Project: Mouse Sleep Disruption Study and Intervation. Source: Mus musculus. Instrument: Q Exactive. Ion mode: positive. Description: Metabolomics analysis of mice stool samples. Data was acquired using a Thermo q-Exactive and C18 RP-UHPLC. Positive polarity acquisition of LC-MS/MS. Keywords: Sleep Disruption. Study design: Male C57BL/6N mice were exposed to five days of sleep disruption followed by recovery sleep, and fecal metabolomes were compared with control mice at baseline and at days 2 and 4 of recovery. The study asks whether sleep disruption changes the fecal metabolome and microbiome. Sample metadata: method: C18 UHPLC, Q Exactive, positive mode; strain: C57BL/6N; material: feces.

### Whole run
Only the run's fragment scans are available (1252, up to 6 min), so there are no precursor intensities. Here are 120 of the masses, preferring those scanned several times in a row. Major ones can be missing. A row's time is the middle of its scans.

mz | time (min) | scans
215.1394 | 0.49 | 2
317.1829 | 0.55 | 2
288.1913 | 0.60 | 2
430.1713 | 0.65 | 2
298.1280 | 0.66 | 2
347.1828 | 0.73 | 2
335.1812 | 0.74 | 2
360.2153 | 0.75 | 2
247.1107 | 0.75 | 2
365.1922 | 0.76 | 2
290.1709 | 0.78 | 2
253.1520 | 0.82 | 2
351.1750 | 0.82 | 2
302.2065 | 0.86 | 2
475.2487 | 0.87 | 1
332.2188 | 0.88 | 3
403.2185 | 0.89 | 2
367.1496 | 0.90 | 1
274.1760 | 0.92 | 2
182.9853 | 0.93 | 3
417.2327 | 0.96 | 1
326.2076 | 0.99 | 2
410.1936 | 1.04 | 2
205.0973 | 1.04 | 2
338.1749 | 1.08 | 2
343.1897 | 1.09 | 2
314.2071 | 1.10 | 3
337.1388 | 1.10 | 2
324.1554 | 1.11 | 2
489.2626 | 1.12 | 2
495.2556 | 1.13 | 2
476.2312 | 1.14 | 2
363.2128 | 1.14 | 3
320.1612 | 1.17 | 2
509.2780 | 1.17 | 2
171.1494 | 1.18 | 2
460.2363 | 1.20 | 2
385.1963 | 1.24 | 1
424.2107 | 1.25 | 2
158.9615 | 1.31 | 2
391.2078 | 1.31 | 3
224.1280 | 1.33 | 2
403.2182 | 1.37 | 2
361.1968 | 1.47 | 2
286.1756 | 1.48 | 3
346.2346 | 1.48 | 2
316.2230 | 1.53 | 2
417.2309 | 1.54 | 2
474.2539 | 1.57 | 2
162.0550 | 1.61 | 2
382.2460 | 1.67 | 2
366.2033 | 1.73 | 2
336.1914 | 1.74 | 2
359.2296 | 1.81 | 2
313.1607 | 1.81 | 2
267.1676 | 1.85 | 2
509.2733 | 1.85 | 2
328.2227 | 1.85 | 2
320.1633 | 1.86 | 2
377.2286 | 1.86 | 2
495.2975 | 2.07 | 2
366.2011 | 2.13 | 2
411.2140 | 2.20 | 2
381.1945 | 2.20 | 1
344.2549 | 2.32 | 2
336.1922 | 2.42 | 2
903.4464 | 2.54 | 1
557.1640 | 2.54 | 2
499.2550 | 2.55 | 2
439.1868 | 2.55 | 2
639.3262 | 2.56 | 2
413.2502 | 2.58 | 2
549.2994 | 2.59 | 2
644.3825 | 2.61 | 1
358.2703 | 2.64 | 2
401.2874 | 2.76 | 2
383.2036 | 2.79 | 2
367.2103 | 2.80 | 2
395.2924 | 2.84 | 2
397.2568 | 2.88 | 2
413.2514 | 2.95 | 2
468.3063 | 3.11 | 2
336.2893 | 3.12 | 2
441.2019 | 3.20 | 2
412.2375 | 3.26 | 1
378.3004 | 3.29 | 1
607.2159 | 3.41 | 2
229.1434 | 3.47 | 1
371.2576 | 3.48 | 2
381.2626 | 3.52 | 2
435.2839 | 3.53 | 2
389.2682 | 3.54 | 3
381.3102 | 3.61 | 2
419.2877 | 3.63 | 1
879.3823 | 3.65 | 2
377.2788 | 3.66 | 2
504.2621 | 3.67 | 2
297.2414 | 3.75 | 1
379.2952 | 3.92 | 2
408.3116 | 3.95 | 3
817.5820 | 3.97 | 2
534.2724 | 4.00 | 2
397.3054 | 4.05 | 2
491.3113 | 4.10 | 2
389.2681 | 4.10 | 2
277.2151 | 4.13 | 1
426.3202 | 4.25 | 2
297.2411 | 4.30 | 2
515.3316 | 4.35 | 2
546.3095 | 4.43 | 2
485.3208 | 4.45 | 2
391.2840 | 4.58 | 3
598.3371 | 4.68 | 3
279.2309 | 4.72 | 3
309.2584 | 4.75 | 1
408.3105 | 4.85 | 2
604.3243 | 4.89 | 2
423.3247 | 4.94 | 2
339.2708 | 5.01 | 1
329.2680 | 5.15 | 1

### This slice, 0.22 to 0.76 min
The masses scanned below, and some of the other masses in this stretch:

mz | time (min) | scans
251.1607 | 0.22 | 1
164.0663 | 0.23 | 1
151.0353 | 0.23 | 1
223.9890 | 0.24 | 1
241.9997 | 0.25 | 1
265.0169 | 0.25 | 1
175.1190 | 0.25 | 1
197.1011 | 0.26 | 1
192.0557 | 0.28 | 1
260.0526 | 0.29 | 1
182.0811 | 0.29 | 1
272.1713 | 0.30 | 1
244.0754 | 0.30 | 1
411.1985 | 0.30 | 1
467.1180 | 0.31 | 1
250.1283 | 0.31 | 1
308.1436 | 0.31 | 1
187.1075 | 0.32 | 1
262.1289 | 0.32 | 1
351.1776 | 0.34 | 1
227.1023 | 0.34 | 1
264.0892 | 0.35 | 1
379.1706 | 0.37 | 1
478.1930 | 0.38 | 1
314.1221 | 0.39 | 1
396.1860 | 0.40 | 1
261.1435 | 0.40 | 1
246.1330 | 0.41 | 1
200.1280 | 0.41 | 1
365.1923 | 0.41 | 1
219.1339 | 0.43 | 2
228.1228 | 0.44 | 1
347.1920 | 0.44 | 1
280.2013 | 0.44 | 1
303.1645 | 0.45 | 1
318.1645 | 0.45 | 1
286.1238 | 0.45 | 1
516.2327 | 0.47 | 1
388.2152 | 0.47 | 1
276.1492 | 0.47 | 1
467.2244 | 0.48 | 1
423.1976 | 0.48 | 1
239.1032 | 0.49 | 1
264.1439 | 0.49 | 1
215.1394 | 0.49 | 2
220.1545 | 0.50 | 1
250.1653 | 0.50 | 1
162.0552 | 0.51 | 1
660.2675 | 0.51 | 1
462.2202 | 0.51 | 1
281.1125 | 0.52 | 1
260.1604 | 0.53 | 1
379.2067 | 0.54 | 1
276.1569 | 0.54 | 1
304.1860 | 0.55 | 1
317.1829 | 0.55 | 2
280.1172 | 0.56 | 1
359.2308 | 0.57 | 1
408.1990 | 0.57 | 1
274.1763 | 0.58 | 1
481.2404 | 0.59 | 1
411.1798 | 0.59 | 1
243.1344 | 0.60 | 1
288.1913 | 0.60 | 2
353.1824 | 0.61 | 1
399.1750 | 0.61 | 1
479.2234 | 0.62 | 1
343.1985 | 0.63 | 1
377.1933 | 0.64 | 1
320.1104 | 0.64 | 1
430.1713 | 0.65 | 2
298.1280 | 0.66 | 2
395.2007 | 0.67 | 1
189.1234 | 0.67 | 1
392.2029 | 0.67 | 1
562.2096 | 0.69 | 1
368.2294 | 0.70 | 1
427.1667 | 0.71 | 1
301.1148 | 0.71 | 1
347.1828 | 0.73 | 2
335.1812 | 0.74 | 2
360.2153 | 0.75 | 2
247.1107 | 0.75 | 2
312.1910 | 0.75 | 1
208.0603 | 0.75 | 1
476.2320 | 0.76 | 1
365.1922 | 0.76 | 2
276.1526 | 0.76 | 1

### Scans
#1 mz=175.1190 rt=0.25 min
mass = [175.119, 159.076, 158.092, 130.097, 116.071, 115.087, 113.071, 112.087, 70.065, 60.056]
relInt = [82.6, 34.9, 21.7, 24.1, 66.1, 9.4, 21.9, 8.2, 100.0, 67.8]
[M+H]+, C6H14N4O2, N=C(N)NCCCC(N)C(=O)O, Arginine [level 2].
Fragment ions: 175.119 C6H15N4O2+ precursor; 158.092 C6H12N3O2+; 130.097 C5H12N3O+; 116.071 C5H10NO2+ (piece *CCCC(N)C(=O)O); 115.087 C5H11N2O+; 113.071 C5H9N2O+; 112.087 C5H10N3+; 70.065 C4H8N+

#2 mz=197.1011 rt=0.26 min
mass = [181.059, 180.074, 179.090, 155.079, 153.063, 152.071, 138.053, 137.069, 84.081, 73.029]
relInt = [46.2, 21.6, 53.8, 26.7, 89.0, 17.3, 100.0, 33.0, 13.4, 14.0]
Appears at about the same time as scan 1, and together they fit one molecule, C6H14N4O2, as [M+H]+ there and [M+Na]+ here. That would make the ion C6H14N4NaO2+.
Fragment ions: 180.074 C6H11N3NaO2+; 179.090 C6H12N4NaO+; 155.079 C5H12N2NaO2+; 153.063 C5H10N2NaO2+; 138.053 C5H9NNaO2+; 137.069 C5H10N2NaO+; 84.081 C5H10N+; 73.029 C3H5O2+
Candidates for C6H14N4O2 [M+Na]+, with the chance of each: Arginine, NC(N)=NCCCC(N)C(=O)O, p=46%; none of these, p=54%

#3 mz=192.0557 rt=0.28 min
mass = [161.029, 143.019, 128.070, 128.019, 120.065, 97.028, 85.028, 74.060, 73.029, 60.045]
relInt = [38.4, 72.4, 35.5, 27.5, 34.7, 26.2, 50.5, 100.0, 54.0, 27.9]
Small ions: 60.045 C2H6NO+.

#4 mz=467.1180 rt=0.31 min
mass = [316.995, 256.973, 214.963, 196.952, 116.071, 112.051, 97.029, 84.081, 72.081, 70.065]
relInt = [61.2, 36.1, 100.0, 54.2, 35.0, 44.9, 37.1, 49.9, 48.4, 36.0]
Small ions: 116.071 C5H10NO2+, 84.081 C5H10N+, 72.081 C4H10N+, 70.065 C4H8N+. Possible markers: 84.081 (lysine or pipecolate immonium), 70.065 (proline immonium).

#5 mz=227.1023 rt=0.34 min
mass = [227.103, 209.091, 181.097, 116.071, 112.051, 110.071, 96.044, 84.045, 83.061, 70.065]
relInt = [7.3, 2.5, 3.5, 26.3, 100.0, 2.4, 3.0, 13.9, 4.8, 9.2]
Likely formula C10H14N2O4 ([M+H]+, ion C10H15N2O4+).

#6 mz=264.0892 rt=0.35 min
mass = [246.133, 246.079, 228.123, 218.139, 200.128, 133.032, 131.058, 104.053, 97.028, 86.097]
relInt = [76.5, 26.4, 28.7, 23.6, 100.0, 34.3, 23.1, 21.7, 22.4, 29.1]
Losses from the precursor: H2O to 246.079. Small ions: 86.097 C5H12N+. Possible markers: 86.097 (leucine or isoleucine immonium).

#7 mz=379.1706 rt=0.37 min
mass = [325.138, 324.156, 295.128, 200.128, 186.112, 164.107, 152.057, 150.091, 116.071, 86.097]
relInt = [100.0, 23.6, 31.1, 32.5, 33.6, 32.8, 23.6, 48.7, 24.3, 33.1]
Likely formula C15H26N2O9 ([M+H]+, ion C15H27N2O9+). (p = 0.81).
Fragment ions: 325.138 C15H21N2O6+; 295.128 C14H19N2O5+; 200.128 C10H18NO3+; 186.112 C9H16NO3+; 164.107 C10H14NO+; 150.091 C9H12NO+; 116.071 C5H10NO2+; 86.097 C5H12N+
Candidates for C15H26N2O9 [M+H]+, with the chance of each: CC(C)C(NCC1(O)OCC(O)C1O)C(=O)NC(CCC(=O)O)C(=O)O (in silico), p=17%; none of these, p=83%

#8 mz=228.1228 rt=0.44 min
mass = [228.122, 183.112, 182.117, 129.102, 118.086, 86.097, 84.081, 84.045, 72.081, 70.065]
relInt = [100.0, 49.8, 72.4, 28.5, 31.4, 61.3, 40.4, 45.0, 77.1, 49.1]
Ion formula C11H18NO4+; adduct and structure open. (p = 1.00).
Fragment ions: 228.122 C11H18NO4+ precursor; 182.117 C10H16NO2+; 118.086 C5H12NO2+; 86.097 C5H12N+; 84.081 C5H10N+; 84.045 C4H6NO+; 72.081 C4H10N+; 70.065 C4H8N+

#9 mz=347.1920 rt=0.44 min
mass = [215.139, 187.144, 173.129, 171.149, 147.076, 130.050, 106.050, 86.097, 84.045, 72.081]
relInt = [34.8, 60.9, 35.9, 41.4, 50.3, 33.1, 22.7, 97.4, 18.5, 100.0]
Likely formula C14H26N4O6 ([M+H]+, ion C14H27N4O6+). (p = 0.99).
Fragment ions: 215.139 C10H19N2O3+; 187.144 C9H19N2O2+; 173.129 C8H17N2O2+; 171.149 C9H19N2O+; 147.076 C5H11N2O3+; 130.050 C5H8NO3+; 106.050 C3H8NO3+; 86.097 C5H12N+; 84.045 C4H6NO+; 72.081 C4H10N+

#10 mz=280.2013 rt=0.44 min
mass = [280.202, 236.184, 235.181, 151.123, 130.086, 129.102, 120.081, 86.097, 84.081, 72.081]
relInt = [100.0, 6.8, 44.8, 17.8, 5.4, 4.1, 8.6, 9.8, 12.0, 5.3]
Losses from the precursor: CH3NO to 235.181. Small ions: 151.123 C9H15N2+, 86.097 C5H12N+, 84.081 C5H10N+, 72.081 C4H10N+. Possible markers: 86.097 (leucine or isoleucine immonium), 84.081 (lysine or pipecolate immonium). Formula candidates: C15H26N3O2+, score 0.21.

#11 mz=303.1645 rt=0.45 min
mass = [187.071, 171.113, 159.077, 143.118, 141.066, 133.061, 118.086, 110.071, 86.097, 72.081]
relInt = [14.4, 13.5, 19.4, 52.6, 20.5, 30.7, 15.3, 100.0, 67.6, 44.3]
Likely formula C12H22N4O5 ([M+H]+, ion C12H23N4O5+). A better scan would help confirm this. (p = 0.78).
Fragment ions: 187.071 C7H11N2O4+; 171.113 C8H15N2O2+; 159.077 C6H11N2O3+; 143.118 C7H15N2O+; 141.066 C6H9N2O2+; 133.061 C4H9N2O3+; 118.086 C5H12NO2+; 110.071 C5H8N3+; 86.097 C5H12N+; 72.081 C4H10N+

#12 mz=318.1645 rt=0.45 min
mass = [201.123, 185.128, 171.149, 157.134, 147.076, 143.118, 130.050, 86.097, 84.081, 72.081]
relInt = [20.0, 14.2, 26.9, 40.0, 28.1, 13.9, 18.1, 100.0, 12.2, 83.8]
Likely formula C13H23N3O6 ([M+H]+, ion C13H24N3O6+). (p = 0.98).
Fragment ions: 201.123 C9H17N2O3+; 185.128 C9H17N2O2+; 171.149 C9H19N2O+; 157.134 C8H17N2O+; 147.076 C5H11N2O3+; 143.118 C7H15N2O+; 130.050 C5H8NO3+; 86.097 C5H12N+; 84.081 C5H10N+; 72.081 C4H10N+

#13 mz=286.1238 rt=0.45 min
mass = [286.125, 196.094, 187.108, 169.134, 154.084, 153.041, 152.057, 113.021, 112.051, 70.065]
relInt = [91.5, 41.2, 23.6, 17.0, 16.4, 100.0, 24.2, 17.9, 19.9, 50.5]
Small ions: 70.065 C4H8N+. Possible markers: 70.065 (proline immonium).

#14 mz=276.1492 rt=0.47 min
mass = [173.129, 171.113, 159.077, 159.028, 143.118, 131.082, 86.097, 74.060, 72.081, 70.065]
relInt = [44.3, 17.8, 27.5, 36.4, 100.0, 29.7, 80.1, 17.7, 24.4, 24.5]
Small ions: 86.097 C5H12N+, 74.060 C3H8NO+, 72.081 C4H10N+, 70.065 C4H8N+. Possible markers: 86.097 (leucine or isoleucine immonium), 70.065 (proline immonium).

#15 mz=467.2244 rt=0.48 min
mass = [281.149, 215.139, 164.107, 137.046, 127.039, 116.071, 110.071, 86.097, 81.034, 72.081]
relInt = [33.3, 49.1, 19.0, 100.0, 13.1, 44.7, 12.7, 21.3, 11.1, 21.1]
Small ions: 116.071 C5H10NO2+, 86.097 C5H12N+, 72.081 C4H10N+. Possible markers: 86.097 (leucine or isoleucine immonium).

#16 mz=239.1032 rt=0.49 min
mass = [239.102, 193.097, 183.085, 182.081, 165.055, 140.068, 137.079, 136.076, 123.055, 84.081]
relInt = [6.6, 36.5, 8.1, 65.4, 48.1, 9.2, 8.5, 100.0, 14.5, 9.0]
Level 2: Gly-Tyr | C11H14N2O4 | [M+H]+ | Oc1ccc(CC(NC(=O)CN)C(=O)O)cc1. Belongs to Carboxylic acids and derivatives.
Fragment ions: 239.102 C11H15N2O4+ precursor; 193.097 C10H13N2O2+; 182.081 C9H12NO3+ (piece *NC(Cc1ccc(O)cc1)C(=O)O); 165.055 C9H9O3+ (piece *C(Cc1ccc(O)cc1)C(=O)O); 136.076 C8H10NO+ tyrosine immonium; 123.055 C6H7N2O+; 84.081 C5H10N+

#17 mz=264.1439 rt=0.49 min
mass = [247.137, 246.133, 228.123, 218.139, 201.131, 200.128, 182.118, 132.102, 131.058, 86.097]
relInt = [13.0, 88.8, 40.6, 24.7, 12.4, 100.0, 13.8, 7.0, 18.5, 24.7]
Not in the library, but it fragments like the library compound (CC(C)CC(NC(C=O)C(O)C(O)C(O)CO)C(=O)O) offset by -30.0106 = -CH2O. Likely C11H21NO6, observed as [M+H]+. The scaffold is a hypothesis.
Fragment ions: 246.133 C11H20NO5+; 228.123 C11H18NO4+; 218.139 C10H20NO4+; 200.128 C10H18NO3+; 182.118 C10H16NO2+; 132.102 C6H14NO2+; 86.097 C5H12N+

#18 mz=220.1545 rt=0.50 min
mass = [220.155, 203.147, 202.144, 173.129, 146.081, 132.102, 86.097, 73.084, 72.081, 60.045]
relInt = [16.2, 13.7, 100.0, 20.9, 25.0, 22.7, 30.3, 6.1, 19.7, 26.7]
Likely formula C10H21NO4 ([M+H]+, ion C10H22NO4+). (p = 0.97).
Fragment ions: 220.155 C10H22NO4+ precursor; 202.144 C10H20NO3+; 146.081 C6H12NO3+; 132.102 C6H14NO2+; 86.097 C5H12N+; 72.081 C4H10N+; 60.045 C2H6NO+
Candidates for C10H21NO4 [M+H]+, with the chance of each: Miglustat, CCCCN1CC(O)C(O)C(O)C1CO, p=11%; none of these, p=89%

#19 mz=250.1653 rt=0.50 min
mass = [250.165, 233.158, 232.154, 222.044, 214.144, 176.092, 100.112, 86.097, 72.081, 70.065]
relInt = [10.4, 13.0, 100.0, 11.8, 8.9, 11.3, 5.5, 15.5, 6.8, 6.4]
Likely formula C11H23NO5 ([M+H]+, ion C11H24NO5+). (p = 0.91).
Fragment ions: 250.165 C11H24NO5+ precursor; 232.154 C11H22NO4+; 214.144 C11H20NO3+; 176.092 C7H14NO4+; 100.112 C6H14N+; 86.097 C5H12N+; 72.081 C4H10N+; 70.065 C4H8N+

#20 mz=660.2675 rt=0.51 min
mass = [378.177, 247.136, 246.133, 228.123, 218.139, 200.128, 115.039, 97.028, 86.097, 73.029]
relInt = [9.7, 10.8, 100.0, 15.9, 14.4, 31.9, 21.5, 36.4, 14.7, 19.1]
Small ions: 115.039 C5H7O3+, 86.097 C5H12N+, 73.029 C3H5O2+. Formula candidates: C26H46NO18+, score 0.24.

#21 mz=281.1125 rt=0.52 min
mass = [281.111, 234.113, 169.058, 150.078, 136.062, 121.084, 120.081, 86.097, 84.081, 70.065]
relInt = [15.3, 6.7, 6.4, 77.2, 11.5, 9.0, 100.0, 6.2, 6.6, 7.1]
[M+H]+ of C13H16N2O5; a weak lead is H-phe-asp-oh, NC(Cc1ccccc1)C(=O)NC(CC(=O)O)C(=O)O or something close to it. (p = 0.70). Likely class: Carboxylic acids and derivatives.
Fragment ions: 281.111 C13H17N2O5+ precursor; 86.097 C5H12N+; 84.081 C5H10N+; 70.065 C4H8N+

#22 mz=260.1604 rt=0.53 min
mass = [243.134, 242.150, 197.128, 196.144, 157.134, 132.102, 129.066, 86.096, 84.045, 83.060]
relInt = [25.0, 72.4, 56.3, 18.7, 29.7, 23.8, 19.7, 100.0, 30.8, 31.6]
Likely formula C11H21N3O4 ([M+H]+, ion C11H22N3O4+). (p = 0.99). Likely class: Carboxylic acids and derivatives.
Fragment ions: 243.134 C11H19N2O4+; 242.150 C11H20N3O3+; 197.128 C10H17N2O2+; 196.144 C10H18N3O+; 157.134 C8H17N2O+; 132.102 C6H14NO2+; 129.066 C5H9N2O2+; 86.096 C5H12N+; 84.045 C4H6NO+; 83.060 C4H7N2+
Candidates for C11H21N3O4 [M+H]+, with the chance of each: Gln-Ile, CCC(C)C(NC(=O)C(N)CCC(N)=O)C(=O)O, p=10%; Gln-Leu, CC(C)CC(NC(=O)C(N)CCC(N)=O)C(=O)O, p=6%; none of these, p=84%

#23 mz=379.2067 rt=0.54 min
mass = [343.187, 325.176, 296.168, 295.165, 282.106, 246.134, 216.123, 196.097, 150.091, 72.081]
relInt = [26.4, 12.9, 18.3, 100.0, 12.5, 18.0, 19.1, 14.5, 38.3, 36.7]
Likely formula C16H30N2O8 ([M+H]+, ion C16H31N2O8+). (p = 0.97).
Fragment ions: 343.187 C16H27N2O6+; 325.176 C16H25N2O5+; 295.165 C15H23N2O4+; 246.134 C11H20NO5+; 216.123 C10H18NO4+; 196.097 C10H14NO3+; 150.091 C9H12NO+; 72.081 C4H10N+
Candidates for C16H30N2O8 [M+H]+, with the chance of each: CC(C)C(NC(=O)C(NCC(=O)C(O)C(O)C(O)CO)C(C)C)C(=O)O (in silico), p=12%; CC(C)C(NC(=O)C(NCC1(O)OC(CO)C(O)C1O)C(C)C)C(=O)O (in silico), p=4%; none of these, p=84%

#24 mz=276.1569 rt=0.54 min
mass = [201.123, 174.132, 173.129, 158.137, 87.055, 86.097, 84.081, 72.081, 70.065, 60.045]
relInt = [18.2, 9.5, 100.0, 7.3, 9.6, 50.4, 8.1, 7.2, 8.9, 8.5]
Likely formula C11H21N3O5 ([M+H]+, ion C11H22N3O5+). (p = 0.99).
Fragment ions: 201.123 C9H17N2O3+; 173.129 C8H17N2O2+; 87.055 C3H7N2O+; 86.097 C5H12N+; 84.081 C5H10N+; 72.081 C4H10N+; 70.065 C4H8N+; 60.045 C2H6NO+

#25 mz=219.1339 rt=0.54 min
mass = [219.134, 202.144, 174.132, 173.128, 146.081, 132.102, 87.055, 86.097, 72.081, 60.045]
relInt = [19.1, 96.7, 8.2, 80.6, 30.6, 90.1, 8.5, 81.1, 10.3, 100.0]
[M+H]+ of Serylleucine (C9H18N2O4); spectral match. CC(C)CC(NC(=O)C(N)CO)C(=O)O The isomer Ser-Ile (CCC(C)C(NC(=O)C(N)CO)C(=O)O) fits about as well.
Fragment ions: 219.134 C9H19N2O4+ precursor; 173.128 C8H17N2O2+; 132.102 C6H14NO2+; 87.055 C3H7N2O+; 86.097 C5H12N+; 72.081 C4H10N+; 60.045 C2H6NO+

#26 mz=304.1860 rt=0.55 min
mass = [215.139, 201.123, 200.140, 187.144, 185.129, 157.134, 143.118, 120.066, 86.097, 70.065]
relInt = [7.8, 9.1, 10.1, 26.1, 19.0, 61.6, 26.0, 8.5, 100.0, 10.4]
Likely formula C13H25N3O5 ([M+H]+, ion C13H26N3O5+). (p = 1.00).
Fragment ions: 215.139 C10H19N2O3+; 201.123 C9H17N2O3+; 200.140 C9H18N3O2+; 187.144 C9H19N2O2+; 185.129 C9H17N2O2+; 157.134 C8H17N2O+; 143.118 C7H15N2O+; 86.097 C5H12N+; 70.065 C4H8N+
Candidates for C13H25N3O5 [M+H]+, with the chance of each: Ile-Ala-Thr, CCC(C)C(N)C(=O)NC(C)C(=O)NC(C(=O)O)C(C)O, p=24%; Leu-Ala-Thr, CC(C)CC(N)C(=O)NC(C)C(=O)NC(C(=O)O)C(C)O, p=6%; none of these, p=70%

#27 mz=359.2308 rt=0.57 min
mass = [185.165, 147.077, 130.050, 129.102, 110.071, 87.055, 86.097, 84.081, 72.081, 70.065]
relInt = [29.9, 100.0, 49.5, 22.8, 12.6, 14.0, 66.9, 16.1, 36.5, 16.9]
Likely formula C16H30N4O5 ([M+H]+, ion C16H31N4O5+). (p = 0.95). Likely class: Polypeptides.
Fragment ions: 185.165 C10H21N2O+; 147.077 C5H11N2O3+; 130.050 C5H8NO3+; 129.102 C6H13N2O+; 110.071 C5H8N3+; 87.055 C3H7N2O+; 86.097 C5H12N+; 84.081 C5H10N+; 72.081 C4H10N+; 70.065 C4H8N+
Candidates for C16H30N4O5 [M+H]+, with the chance of each: Val-Leu-Gln, CC(C)CC(NC(=O)C(N)C(C)C)C(=O)NC(CCC(N)=O)C(=O)O, p=21%; Val-Ile-Gln, CCC(C)C(NC(=O)C(N)C(C)C)C(=O)NC(CCC(N)=O)C(=O)O, p=12%; none of these, p=67%

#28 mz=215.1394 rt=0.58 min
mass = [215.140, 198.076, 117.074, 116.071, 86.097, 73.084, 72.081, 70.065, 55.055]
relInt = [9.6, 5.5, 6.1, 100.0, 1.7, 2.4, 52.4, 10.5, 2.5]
Valylproline, C10H18N2O3, [M+H]+, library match (level 2). SMILES CC(C)C(N)C(=O)N1CCCC1C(=O)O.
Fragment ions: 215.140 C10H19N2O3+ precursor; 116.071 C5H10NO2+ (piece *N1CCCC1C(=O)O); 86.097 C5H12N+; 72.081 C4H10N+ valine immonium; 70.065 C4H8N+ pyrrolinium (proline/pyrrolidine immonium); 55.055 C4H7+

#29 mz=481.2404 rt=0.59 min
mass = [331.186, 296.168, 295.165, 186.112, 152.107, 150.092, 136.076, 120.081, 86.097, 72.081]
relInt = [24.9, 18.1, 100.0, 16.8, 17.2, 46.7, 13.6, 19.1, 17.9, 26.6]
Small ions: 86.097 C5H12N+, 72.081 C4H10N+. Possible markers: 86.097 (leucine or isoleucine immonium).

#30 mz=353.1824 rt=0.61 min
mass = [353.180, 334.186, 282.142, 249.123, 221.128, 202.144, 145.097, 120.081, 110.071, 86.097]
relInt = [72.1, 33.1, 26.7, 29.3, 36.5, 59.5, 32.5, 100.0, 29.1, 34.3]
Small ions: 86.097 C5H12N+. Possible markers: 86.097 (leucine or isoleucine immonium).

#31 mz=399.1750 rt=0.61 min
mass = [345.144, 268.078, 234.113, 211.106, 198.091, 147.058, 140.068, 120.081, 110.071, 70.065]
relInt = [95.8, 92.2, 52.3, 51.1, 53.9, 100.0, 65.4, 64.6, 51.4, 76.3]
Losses from the precursor: 3 H2O to 345.144. Small ions: 70.065 C4H8N+. Possible markers: 70.065 (proline immonium).

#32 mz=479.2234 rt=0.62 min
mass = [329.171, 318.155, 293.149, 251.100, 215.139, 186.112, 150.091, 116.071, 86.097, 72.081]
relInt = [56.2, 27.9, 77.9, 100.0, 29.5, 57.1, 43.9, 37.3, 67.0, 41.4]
Small ions: 116.071 C5H10NO2+, 86.097 C5H12N+, 72.081 C4H10N+. Possible markers: 86.097 (leucine or isoleucine immonium).

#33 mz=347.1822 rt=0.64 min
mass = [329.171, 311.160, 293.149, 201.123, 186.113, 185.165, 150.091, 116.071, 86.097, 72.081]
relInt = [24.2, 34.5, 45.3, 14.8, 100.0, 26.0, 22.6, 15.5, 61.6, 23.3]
Likely formula C15H26N2O7 ([M+H]+, ion C15H27N2O7+). (p = 0.75). Likely class: Carboxylic acids and derivatives.
Fragment ions: 329.171 C15H25N2O6+; 311.160 C15H23N2O5+; 293.149 C15H21N2O4+; 201.123 C9H17N2O3+; 186.113 C9H16NO3+; 185.165 C10H21N2O+; 150.091 C9H12NO+; 116.071 C5H10NO2+; 86.097 C5H12N+; 72.081 C4H10N+

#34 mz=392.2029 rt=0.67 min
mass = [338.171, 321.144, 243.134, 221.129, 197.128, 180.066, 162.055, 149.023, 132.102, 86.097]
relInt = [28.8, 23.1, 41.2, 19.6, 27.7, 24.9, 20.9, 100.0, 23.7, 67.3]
Losses from the precursor: 3 H2O to 338.171. Small ions: 86.097 C5H12N+. Possible markers: 86.097 (leucine or isoleucine immonium).

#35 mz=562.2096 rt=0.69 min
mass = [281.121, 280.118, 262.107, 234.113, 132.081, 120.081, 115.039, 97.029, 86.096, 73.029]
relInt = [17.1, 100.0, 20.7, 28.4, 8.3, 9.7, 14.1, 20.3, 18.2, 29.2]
Best ion formula, uncertain: C24H36NO14+. (p = 0.74).
Fragment ions: 280.118 C14H18NO5+; 262.107 C14H16NO4+; 234.113 C13H16NO3+; 132.081 C9H10N+; 115.039 C5H7O3+; 97.029 C5H5O2+; 86.096 C5H12N+; 73.029 C3H5O2+

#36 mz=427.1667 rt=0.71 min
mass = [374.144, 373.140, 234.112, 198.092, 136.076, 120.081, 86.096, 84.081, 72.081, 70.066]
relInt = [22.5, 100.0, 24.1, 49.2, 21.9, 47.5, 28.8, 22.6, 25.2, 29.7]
Small ions: 86.096 C5H12N+, 84.081 C5H10N+, 72.081 C4H10N+, 70.066 C4H8N+. Possible markers: 86.096 (leucine or isoleucine immonium), 84.081 (lysine or pipecolate immonium), 70.066 (proline immonium).

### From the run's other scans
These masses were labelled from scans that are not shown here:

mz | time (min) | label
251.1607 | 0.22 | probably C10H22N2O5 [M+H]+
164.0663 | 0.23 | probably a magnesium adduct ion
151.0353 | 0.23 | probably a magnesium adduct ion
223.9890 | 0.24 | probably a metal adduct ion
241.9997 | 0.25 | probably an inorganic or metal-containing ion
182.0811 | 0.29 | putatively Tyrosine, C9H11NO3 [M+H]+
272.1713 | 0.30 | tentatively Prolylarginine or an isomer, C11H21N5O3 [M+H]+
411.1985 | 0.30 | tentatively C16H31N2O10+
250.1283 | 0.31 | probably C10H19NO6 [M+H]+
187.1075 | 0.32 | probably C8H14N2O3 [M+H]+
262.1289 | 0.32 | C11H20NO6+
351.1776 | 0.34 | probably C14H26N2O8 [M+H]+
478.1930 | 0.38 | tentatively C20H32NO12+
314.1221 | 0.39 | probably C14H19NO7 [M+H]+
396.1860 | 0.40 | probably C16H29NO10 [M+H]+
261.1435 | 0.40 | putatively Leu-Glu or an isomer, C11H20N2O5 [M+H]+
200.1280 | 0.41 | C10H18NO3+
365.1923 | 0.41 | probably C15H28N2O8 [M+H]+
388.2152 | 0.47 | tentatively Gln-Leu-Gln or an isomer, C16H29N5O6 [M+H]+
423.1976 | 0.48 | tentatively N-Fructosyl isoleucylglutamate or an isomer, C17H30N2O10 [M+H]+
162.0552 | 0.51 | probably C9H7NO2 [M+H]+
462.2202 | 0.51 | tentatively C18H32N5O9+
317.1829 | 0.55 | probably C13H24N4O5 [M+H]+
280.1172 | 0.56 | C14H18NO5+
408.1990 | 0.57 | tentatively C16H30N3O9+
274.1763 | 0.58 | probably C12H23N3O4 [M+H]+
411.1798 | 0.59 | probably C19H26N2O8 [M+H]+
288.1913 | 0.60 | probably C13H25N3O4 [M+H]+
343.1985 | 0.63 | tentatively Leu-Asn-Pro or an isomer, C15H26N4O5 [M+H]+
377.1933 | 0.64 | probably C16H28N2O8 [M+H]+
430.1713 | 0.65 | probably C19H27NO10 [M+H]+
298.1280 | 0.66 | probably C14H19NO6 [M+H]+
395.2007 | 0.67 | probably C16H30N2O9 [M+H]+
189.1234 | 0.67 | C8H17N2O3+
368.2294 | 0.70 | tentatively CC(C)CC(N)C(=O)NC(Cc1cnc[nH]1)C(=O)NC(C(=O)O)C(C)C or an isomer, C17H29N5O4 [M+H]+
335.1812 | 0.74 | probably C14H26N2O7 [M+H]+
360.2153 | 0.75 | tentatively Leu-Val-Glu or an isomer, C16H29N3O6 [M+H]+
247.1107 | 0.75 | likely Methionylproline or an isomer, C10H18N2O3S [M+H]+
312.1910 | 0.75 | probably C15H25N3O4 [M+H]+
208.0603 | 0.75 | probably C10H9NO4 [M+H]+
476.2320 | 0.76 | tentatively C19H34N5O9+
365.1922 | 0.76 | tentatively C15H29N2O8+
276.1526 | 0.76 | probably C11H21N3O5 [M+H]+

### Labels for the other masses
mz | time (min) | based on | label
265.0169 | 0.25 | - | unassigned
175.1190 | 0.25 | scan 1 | putatively Arginine, C6H14N4O2 [M+H]+
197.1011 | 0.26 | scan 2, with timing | probably [M+Na]+ of the molecule that gives 175.1190 (putatively Arginine)
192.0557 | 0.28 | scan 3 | unassigned
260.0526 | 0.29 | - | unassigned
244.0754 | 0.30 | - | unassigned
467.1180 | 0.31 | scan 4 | unassigned
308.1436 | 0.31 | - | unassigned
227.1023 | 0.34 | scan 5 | probably C10H14N2O4 [M+H]+
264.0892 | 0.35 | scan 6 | unassigned
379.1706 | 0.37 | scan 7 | probably C15H26N2O9 [M+H]+
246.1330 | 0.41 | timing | probably [M+H-H2O]+ of the molecule that gives 264.1439 (C11H21NO6)
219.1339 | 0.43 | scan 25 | putatively Serylleucine or an isomer, C9H18N2O4 [M+H]+
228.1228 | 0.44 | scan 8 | C11H18NO4+
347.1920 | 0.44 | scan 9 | probably C14H26N4O6 [M+H]+
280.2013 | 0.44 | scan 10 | unassigned
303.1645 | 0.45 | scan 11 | probably C12H22N4O5 [M+H]+
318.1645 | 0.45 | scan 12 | probably C13H23N3O6 [M+H]+
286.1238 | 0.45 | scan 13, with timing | probably [M+Na]+ of the molecule that gives 264.1439 (C11H21NO6)
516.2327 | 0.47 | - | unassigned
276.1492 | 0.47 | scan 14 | unassigned
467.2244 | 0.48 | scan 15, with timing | probably [2M+K]+ of the molecule that gives 215.1394 (putatively Valylproline)
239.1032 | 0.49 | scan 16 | putatively Gly-Tyr, C11H14N2O4 [M+H]+
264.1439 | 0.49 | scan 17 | probably C11H21NO6 [M+H]+
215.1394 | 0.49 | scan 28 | putatively Valylproline, C10H18N2O3 [M+H]+
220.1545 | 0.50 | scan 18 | probably C10H21NO4 [M+H]+
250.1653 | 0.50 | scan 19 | probably C11H23NO5 [M+H]+
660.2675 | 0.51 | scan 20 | unassigned
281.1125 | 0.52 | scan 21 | tentatively H-phe-asp-oh or an isomer, C13H16N2O5 [M+H]+
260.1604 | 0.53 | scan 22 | probably C11H21N3O4 [M+H]+
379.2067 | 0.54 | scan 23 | probably C16H30N2O8 [M+H]+
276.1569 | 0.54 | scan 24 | probably C11H21N3O5 [M+H]+
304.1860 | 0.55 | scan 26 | probably C13H25N3O5 [M+H]+
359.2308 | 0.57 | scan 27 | probably C16H30N4O5 [M+H]+
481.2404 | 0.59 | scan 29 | unassigned
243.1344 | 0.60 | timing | probably [M+H-NH3]+ of the molecule that gives 260.1604 (C11H21N3O4)
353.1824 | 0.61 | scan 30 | unassigned
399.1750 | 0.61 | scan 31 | unassigned
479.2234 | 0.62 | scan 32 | unassigned
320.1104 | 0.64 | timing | probably [M+Na]+ of the molecule that gives 298.1280 (C14H19NO6)
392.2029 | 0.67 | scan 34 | unassigned
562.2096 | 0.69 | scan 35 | tentatively C24H36NO14+
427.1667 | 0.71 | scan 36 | unassigned
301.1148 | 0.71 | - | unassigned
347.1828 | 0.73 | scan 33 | probably C15H26N2O7 [M+H]+

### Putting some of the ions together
- At 0.25 min, 2 masses probably come from one molecule, putatively Arginine (C6H14N4O2): 175.1190 [M+H]+ and 197.1011 [M+Na]+.
- At 0.49 min, 3 masses probably come from one molecule, C11H21NO6: 264.1439 [M+H]+, 286.1238 [M+Na]+ and 246.1330 [M+H-H2O]+.
- At 0.49 min, 2 masses probably come from one molecule, putatively Valylproline (C10H18N2O3): 215.1394 [M+H]+ and 467.2244 [2M+K]+.
- At 0.53 min, 2 masses probably come from one molecule, C11H21N3O4: 260.1604 [M+H]+ and 243.1344 [M+H-NH3]+.
- At 0.66 min, 2 masses probably come from one molecule, C14H19NO6: 298.1280 [M+H]+ and 320.1104 [M+Na]+.